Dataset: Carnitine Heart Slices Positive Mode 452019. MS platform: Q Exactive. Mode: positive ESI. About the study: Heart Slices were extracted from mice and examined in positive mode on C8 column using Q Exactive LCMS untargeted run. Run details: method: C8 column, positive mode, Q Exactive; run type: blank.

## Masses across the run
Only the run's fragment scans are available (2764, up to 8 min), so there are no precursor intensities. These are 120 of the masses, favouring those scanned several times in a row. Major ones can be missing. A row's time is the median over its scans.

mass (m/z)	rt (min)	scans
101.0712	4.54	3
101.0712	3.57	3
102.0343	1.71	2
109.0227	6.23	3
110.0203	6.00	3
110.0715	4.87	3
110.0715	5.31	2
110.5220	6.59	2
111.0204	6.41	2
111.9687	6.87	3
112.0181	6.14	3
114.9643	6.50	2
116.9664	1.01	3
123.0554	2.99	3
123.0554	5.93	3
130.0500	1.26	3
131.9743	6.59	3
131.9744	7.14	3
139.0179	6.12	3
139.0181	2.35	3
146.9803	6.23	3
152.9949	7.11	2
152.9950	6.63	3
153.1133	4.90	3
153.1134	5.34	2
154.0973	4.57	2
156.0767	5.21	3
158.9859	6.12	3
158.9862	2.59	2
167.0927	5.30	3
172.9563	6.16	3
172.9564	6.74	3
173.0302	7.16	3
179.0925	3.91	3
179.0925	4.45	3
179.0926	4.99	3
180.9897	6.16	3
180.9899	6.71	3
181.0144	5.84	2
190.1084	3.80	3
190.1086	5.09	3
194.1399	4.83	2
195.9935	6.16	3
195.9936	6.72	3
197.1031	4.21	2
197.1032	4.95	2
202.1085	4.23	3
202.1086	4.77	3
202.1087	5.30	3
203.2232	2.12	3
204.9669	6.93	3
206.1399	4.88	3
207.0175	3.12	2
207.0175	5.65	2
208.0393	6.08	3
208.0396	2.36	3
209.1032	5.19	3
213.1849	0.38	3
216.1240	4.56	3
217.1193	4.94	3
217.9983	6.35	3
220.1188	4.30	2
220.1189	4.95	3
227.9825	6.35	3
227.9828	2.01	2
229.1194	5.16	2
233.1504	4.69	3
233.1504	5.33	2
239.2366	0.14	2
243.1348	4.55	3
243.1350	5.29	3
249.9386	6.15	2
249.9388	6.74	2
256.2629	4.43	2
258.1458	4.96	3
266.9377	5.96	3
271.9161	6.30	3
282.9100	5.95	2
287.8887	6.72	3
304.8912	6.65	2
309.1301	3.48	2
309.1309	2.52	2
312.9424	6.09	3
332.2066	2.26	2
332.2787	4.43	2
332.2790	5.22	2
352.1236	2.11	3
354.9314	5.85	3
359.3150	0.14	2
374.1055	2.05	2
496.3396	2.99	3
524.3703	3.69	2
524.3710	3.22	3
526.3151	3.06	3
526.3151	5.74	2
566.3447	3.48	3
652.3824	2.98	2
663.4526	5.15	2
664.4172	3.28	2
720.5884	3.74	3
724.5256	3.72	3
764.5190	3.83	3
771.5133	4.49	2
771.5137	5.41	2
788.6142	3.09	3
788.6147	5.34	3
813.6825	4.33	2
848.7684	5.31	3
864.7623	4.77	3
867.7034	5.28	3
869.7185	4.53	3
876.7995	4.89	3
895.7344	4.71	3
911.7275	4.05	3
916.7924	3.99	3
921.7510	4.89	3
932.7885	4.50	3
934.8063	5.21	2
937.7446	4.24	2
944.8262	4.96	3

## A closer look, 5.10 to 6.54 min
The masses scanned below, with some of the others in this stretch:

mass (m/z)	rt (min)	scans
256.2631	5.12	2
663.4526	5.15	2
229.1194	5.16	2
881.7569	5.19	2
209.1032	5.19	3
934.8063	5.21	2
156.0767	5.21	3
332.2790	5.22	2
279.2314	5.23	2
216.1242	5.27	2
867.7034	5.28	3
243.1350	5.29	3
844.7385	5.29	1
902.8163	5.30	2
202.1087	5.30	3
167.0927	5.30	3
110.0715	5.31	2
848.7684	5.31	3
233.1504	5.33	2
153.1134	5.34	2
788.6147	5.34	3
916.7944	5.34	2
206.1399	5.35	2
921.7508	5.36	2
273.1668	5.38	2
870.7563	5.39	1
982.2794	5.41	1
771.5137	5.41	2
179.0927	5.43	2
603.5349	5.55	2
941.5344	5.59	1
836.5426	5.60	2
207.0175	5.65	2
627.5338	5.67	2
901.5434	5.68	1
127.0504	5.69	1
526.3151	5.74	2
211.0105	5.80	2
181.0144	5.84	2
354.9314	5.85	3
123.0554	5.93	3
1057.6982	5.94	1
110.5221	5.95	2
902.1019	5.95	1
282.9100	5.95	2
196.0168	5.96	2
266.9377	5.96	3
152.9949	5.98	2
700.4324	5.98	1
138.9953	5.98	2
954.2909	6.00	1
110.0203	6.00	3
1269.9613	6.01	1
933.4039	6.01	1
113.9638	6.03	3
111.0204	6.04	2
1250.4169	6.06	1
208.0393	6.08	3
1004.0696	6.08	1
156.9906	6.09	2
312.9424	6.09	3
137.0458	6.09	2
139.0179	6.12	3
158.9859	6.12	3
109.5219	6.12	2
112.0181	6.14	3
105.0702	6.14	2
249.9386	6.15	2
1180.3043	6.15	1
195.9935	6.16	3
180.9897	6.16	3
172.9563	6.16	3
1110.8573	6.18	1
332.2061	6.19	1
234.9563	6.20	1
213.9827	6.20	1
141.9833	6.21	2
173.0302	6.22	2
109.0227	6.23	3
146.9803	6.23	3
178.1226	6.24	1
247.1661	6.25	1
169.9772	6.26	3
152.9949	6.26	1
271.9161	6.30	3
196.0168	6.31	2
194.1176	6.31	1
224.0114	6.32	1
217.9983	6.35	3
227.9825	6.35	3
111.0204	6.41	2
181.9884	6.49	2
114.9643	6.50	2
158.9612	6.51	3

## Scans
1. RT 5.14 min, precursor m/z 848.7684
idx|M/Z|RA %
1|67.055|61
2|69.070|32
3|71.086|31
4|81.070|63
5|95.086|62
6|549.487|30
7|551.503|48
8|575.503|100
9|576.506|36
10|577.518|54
triacylglycerol; TG 50:2; C53H98O6; [M+NH4]+.
Assigned peaks:
  67.055: C5H7+
  69.070: C5H9+
  71.086: C5H11+
  81.070: C6H9+
  95.086: C7H11+
  549.487: C35H65O4+
  551.503: C35H67O4+
  575.503: C37H67O4+
  577.518: C37H69O4+

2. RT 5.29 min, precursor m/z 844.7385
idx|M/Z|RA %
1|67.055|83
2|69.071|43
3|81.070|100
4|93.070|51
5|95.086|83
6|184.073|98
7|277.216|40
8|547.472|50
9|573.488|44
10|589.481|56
Formula only (level 4): ion C53H98NO6+; adduct uncertain.
Assigned peaks:
  67.055: C5H7+
  69.071: C5H9+
  81.070: C6H9+
  93.070: C7H9+
  95.086: C7H11+
  277.216: C18H29O2+
  547.472: C35H63O4+
  573.488: C37H65O4+

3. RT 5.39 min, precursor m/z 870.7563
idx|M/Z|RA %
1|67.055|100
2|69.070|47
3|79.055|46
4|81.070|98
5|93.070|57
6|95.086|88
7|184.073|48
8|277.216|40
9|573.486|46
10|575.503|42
Level 4: C55H100NO6+.
Assigned peaks:
  67.055: C5H7+
  69.070: C5H9+
  79.055: C6H7+
  81.070: C6H9+
  93.070: C7H9+
  95.086: C7H11+
  277.216: C18H29O2+
  575.503: C37H67O4+

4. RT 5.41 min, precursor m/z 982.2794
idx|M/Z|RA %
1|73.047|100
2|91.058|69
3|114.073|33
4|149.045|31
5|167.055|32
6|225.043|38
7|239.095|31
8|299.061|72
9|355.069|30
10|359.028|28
No confident formula. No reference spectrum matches.

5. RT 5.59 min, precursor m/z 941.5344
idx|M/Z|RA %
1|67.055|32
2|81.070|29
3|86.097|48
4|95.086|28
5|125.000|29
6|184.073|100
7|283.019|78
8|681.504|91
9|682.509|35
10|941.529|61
Fragments with one fitting formula: 95.086 C7H11+, 86.097 C5H12N+, 81.070 C6H9+, 67.055 C5H7+. No confident formula. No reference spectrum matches.

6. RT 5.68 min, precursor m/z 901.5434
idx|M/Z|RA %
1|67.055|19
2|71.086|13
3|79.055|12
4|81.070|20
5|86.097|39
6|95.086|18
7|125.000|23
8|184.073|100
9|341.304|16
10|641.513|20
Fragments with one fitting formula: 95.086 C7H11+, 86.097 C5H12N+, 81.070 C6H9+, 79.055 C6H7+, 71.086 C5H11+, 67.055 C5H7+. No confident formula. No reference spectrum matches.

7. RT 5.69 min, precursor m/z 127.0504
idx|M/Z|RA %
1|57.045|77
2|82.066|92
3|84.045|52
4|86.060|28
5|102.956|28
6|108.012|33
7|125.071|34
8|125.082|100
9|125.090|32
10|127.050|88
Ion C5H7N2O2+, likely [M+H]+ of C5H6N2O2; structure open.

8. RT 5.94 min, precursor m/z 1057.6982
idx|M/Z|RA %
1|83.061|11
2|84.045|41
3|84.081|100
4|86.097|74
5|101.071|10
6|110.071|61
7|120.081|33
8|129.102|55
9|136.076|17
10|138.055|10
Fragments with one fitting formula: 138.055 C7H8NO2+, 120.081 C8H10N+, 110.071 C5H8N3+, 101.071 C4H9N2O+, 86.097 C5H12N+, 84.081 C5H10N+, 84.045 C4H6NO+, 83.061 C4H7N2+. No confident formula. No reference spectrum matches.

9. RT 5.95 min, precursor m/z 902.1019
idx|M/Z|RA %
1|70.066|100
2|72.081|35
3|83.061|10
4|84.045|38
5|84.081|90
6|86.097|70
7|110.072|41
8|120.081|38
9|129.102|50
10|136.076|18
Fragments with one fitting formula: 120.081 C8H10N+, 110.072 C5H8N3+, 86.097 C5H12N+, 84.081 C5H10N+, 84.045 C4H6NO+, 83.061 C4H7N2+, 72.081 C4H10N+, 70.066 C4H8N+. No confident formula. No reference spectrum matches.

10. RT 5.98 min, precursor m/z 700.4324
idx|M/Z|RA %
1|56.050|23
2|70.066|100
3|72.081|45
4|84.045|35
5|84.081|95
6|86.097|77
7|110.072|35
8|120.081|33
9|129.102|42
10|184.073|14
Fragments with one fitting formula: 120.081 C8H10N+, 110.072 C5H8N3+, 86.097 C5H12N+, 84.081 C5H10N+, 84.045 C4H6NO+, 72.081 C4H10N+, 70.066 C4H8N+, 56.050 C3H6N+. No confident formula. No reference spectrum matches.

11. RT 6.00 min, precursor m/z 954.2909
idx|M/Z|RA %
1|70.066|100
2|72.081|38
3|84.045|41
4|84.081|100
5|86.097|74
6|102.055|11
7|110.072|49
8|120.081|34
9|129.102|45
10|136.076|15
Fragments with one fitting formula: 120.081 C8H10N+, 110.072 C5H8N3+, 102.055 C4H8NO2+, 86.097 C5H12N+, 84.081 C5H10N+, 84.045 C4H6NO+, 72.081 C4H10N+, 70.066 C4H8N+. No confident formula. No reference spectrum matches.

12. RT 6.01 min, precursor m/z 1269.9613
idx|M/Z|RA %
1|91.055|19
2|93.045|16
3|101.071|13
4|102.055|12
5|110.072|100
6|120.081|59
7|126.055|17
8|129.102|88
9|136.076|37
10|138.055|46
Fragments with one fitting formula: 136.076 C8H10NO+, 120.081 C8H10N+, 110.072 C5H8N3+, 102.055 C4H8NO2+, 101.071 C4H9N2O+, 93.045 C5H5N2+, 91.055 C7H7+. No confident formula. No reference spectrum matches.

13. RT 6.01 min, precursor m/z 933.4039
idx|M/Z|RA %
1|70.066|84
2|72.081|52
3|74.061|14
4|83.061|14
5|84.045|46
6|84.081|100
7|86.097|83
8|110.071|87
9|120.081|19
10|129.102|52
Fragments with one fitting formula: 120.081 C8H10N+, 110.071 C5H8N3+, 86.097 C5H12N+, 84.081 C5H10N+, 84.045 C4H6NO+, 83.061 C4H7N2+, 74.061 C3H8NO+, 72.081 C4H10N+, 70.066 C4H8N+. No confident formula. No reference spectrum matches.

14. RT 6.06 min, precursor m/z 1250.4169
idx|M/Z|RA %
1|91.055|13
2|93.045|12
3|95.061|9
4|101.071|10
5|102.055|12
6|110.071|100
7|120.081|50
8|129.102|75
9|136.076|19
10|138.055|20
Fragments with one fitting formula: 138.055 C7H8NO2+, 120.081 C8H10N+, 110.071 C5H8N3+, 102.055 C4H8NO2+, 101.071 C4H9N2O+, 95.061 C5H7N2+, 93.045 C5H5N2+, 91.055 C7H7+. No confident formula. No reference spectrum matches.

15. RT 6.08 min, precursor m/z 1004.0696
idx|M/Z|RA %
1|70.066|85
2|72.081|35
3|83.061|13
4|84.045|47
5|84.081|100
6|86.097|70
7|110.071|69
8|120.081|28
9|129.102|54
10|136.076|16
Fragments with one fitting formula: 136.076 C8H10NO+, 120.081 C8H10N+, 110.071 C5H8N3+, 86.097 C5H12N+, 84.081 C5H10N+, 84.045 C4H6NO+, 83.061 C4H7N2+, 72.081 C4H10N+, 70.066 C4H8N+. No confident formula. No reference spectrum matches.

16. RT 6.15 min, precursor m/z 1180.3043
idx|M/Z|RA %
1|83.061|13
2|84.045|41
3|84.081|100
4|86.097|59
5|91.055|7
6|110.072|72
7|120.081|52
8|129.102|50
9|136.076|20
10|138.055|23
Fragments with one fitting formula: 120.081 C8H10N+, 110.072 C5H8N3+, 91.055 C7H7+, 86.097 C5H12N+, 84.081 C5H10N+, 84.045 C4H6NO+, 83.061 C4H7N2+. No confident formula. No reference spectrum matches.

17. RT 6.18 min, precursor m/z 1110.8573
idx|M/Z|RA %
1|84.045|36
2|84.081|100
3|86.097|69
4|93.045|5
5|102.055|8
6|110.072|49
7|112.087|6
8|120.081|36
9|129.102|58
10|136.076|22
Fragments with one fitting formula: 120.081 C8H10N+, 112.087 C5H10N3+, 110.072 C5H8N3+, 102.055 C4H8NO2+, 93.045 C5H5N2+, 86.097 C5H12N+, 84.081 C5H10N+, 84.045 C4H6NO+. No confident formula. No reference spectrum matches.

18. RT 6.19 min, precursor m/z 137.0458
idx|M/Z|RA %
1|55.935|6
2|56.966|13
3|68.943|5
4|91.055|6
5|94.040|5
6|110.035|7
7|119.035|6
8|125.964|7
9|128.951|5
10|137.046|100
Ion C5H5N4O+, likely [M+H]+ of C5H4N4O; structure open.

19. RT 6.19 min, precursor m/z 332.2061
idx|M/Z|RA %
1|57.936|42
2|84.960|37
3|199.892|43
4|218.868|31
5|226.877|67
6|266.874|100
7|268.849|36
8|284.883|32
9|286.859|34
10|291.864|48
No confident formula. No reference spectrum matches.

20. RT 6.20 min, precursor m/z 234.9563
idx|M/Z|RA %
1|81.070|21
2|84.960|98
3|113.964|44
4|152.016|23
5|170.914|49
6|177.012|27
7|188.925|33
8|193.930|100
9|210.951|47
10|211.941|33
Likely inorganic or metal-containing ion. A better scan would help confirm this. Confidence 0.78.

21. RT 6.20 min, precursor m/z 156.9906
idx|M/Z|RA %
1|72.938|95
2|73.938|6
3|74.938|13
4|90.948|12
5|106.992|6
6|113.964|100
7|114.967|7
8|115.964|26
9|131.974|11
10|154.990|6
Likely inorganic or metal-containing ion. Confidence 0.80.

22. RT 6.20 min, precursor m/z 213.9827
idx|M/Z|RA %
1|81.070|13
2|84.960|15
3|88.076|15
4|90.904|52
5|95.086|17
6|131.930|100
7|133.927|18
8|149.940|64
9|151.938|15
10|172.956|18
Likely inorganic or metal-containing ion. Confidence 0.80.

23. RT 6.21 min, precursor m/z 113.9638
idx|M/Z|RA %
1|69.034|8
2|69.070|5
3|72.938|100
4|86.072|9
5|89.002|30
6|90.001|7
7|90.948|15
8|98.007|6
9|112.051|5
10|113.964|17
Likely inorganic or metal-containing ion. A better scan would help confirm this. Confidence 0.78.

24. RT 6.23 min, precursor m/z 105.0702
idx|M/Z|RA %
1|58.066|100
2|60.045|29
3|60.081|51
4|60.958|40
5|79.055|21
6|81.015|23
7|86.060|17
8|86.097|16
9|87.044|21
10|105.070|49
Fragments with one fitting formula: 79.055 C6H7+. No confident formula. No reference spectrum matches.

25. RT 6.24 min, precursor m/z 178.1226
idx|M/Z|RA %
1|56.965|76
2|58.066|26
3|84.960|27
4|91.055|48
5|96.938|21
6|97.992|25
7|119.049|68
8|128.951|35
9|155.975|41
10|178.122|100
Ion C11H16NO+, likely [M+H]+ of C11H15NO; structure open. Much of the strong signal is not assigned to this ion.

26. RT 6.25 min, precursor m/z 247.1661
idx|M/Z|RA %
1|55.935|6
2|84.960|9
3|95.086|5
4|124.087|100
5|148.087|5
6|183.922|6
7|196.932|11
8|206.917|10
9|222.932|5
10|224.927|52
Tentative composition C12H19N6+. Confidence 0.72.
Assigned peaks:
  95.086: C7H11+
  124.087: C6H10N3+
  148.087: C8H10N3+ (loss of C4H9N3)

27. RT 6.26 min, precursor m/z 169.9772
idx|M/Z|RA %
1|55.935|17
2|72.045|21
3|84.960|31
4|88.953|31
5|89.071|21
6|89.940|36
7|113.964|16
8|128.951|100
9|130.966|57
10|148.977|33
Likely inorganic or metal-containing ion. Confidence 0.80.

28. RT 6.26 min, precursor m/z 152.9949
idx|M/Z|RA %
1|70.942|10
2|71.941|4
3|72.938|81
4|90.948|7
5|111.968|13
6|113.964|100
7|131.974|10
Likely inorganic or metal-containing ion. Confidence 0.80.

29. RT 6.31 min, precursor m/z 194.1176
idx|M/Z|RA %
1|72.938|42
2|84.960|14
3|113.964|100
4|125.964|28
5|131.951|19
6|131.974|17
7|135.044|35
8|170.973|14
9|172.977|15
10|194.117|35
Tentative composition C11H16NO2+. Much of the strong signal is not assigned to this ion.

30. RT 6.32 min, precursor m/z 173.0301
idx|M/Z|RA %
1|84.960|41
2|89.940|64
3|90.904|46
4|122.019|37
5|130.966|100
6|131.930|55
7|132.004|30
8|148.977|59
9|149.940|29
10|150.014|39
Likely inorganic or metal-containing ion. Confidence 0.80.

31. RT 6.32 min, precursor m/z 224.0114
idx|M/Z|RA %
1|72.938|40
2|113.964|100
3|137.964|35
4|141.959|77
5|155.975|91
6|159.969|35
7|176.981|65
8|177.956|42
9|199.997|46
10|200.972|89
Likely inorganic or metal-containing ion. Confidence 0.80.

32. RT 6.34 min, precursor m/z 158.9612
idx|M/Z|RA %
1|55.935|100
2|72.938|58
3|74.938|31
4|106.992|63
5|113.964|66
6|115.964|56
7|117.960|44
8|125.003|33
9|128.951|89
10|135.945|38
Likely inorganic or metal-containing ion. Confidence 0.80.

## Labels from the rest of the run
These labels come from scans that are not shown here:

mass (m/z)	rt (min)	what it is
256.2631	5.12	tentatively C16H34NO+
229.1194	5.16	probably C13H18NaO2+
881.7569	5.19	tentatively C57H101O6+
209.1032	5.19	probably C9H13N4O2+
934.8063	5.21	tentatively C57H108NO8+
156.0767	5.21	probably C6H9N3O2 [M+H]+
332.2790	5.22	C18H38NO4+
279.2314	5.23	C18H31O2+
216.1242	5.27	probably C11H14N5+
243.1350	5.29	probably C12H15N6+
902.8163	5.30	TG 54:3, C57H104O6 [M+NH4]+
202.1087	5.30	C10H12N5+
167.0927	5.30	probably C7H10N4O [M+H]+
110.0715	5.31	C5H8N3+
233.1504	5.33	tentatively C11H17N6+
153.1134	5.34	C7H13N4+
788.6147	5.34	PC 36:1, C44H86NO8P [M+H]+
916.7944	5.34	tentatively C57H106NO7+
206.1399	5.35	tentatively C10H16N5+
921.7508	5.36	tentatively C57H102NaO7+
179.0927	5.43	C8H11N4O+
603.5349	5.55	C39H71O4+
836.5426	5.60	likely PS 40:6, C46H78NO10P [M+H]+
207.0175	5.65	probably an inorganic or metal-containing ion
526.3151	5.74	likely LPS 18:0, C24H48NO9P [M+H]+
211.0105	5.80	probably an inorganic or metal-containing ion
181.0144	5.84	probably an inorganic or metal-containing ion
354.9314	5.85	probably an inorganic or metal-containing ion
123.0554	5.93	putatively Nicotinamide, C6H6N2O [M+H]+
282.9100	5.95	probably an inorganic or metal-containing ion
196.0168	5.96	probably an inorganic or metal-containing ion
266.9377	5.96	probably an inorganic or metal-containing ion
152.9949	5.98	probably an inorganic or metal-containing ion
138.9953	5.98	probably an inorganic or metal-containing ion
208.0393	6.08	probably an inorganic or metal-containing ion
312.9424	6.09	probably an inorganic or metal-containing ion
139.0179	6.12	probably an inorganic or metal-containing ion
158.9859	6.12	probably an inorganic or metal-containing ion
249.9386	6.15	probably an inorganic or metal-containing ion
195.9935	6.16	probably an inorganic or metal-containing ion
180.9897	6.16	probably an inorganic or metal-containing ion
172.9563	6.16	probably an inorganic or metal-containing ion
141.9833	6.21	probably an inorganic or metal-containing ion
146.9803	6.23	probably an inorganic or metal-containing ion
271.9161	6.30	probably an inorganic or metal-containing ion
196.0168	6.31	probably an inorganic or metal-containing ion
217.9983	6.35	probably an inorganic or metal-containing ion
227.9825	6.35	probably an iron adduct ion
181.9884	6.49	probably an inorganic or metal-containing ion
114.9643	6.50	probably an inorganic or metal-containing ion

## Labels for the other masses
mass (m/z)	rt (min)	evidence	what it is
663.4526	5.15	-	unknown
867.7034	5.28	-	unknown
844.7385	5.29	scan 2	C53H98NO6+
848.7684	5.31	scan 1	TG 50:2, C53H98O6 [M+NH4]+
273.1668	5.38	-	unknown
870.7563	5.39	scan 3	C55H100NO6+
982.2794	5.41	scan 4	unknown
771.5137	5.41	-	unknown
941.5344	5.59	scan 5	unknown
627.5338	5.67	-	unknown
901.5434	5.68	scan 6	unknown
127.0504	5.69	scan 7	probably C5H6N2O2 [M+H]+
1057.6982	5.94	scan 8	unknown
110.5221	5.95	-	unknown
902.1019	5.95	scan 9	unknown
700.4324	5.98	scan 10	unknown
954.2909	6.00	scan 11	unknown
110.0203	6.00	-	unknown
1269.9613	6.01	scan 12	unknown
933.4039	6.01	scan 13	unknown
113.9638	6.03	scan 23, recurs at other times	probably an inorganic or metal-containing ion (perhaps background, or a peak's tail)
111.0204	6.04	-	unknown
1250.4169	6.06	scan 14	unknown
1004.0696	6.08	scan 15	unknown
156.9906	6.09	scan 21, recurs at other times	probably an inorganic or metal-containing ion (perhaps background, or a peak's tail)
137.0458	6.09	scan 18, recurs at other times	probably C5H4N4O [M+H]+ (perhaps background, or a peak's tail)
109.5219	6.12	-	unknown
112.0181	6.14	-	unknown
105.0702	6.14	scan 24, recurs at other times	unknown (perhaps background, or a peak's tail)
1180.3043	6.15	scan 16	unknown
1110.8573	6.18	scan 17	unknown
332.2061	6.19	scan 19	unknown
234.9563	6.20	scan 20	probably an inorganic or metal-containing ion
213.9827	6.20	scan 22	probably an inorganic or metal-containing ion
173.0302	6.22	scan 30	probably an inorganic or metal-containing ion
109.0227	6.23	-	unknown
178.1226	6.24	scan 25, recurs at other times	probably C11H15NO [M+H]+ (the spectrum may be mixed) (perhaps background, or a peak's tail)
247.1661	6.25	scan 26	tentatively C12H19N6+
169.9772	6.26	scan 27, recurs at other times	probably an inorganic or metal-containing ion (perhaps background, or a peak's tail)
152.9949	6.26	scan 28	probably an inorganic or metal-containing ion
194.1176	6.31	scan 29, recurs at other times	tentatively C11H16NO2+ (the spectrum may be mixed) (perhaps background, or a peak's tail)
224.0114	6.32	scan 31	probably an inorganic or metal-containing ion
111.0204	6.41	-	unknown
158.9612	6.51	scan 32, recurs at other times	probably an inorganic or metal-containing ion (perhaps background, or a peak's tail)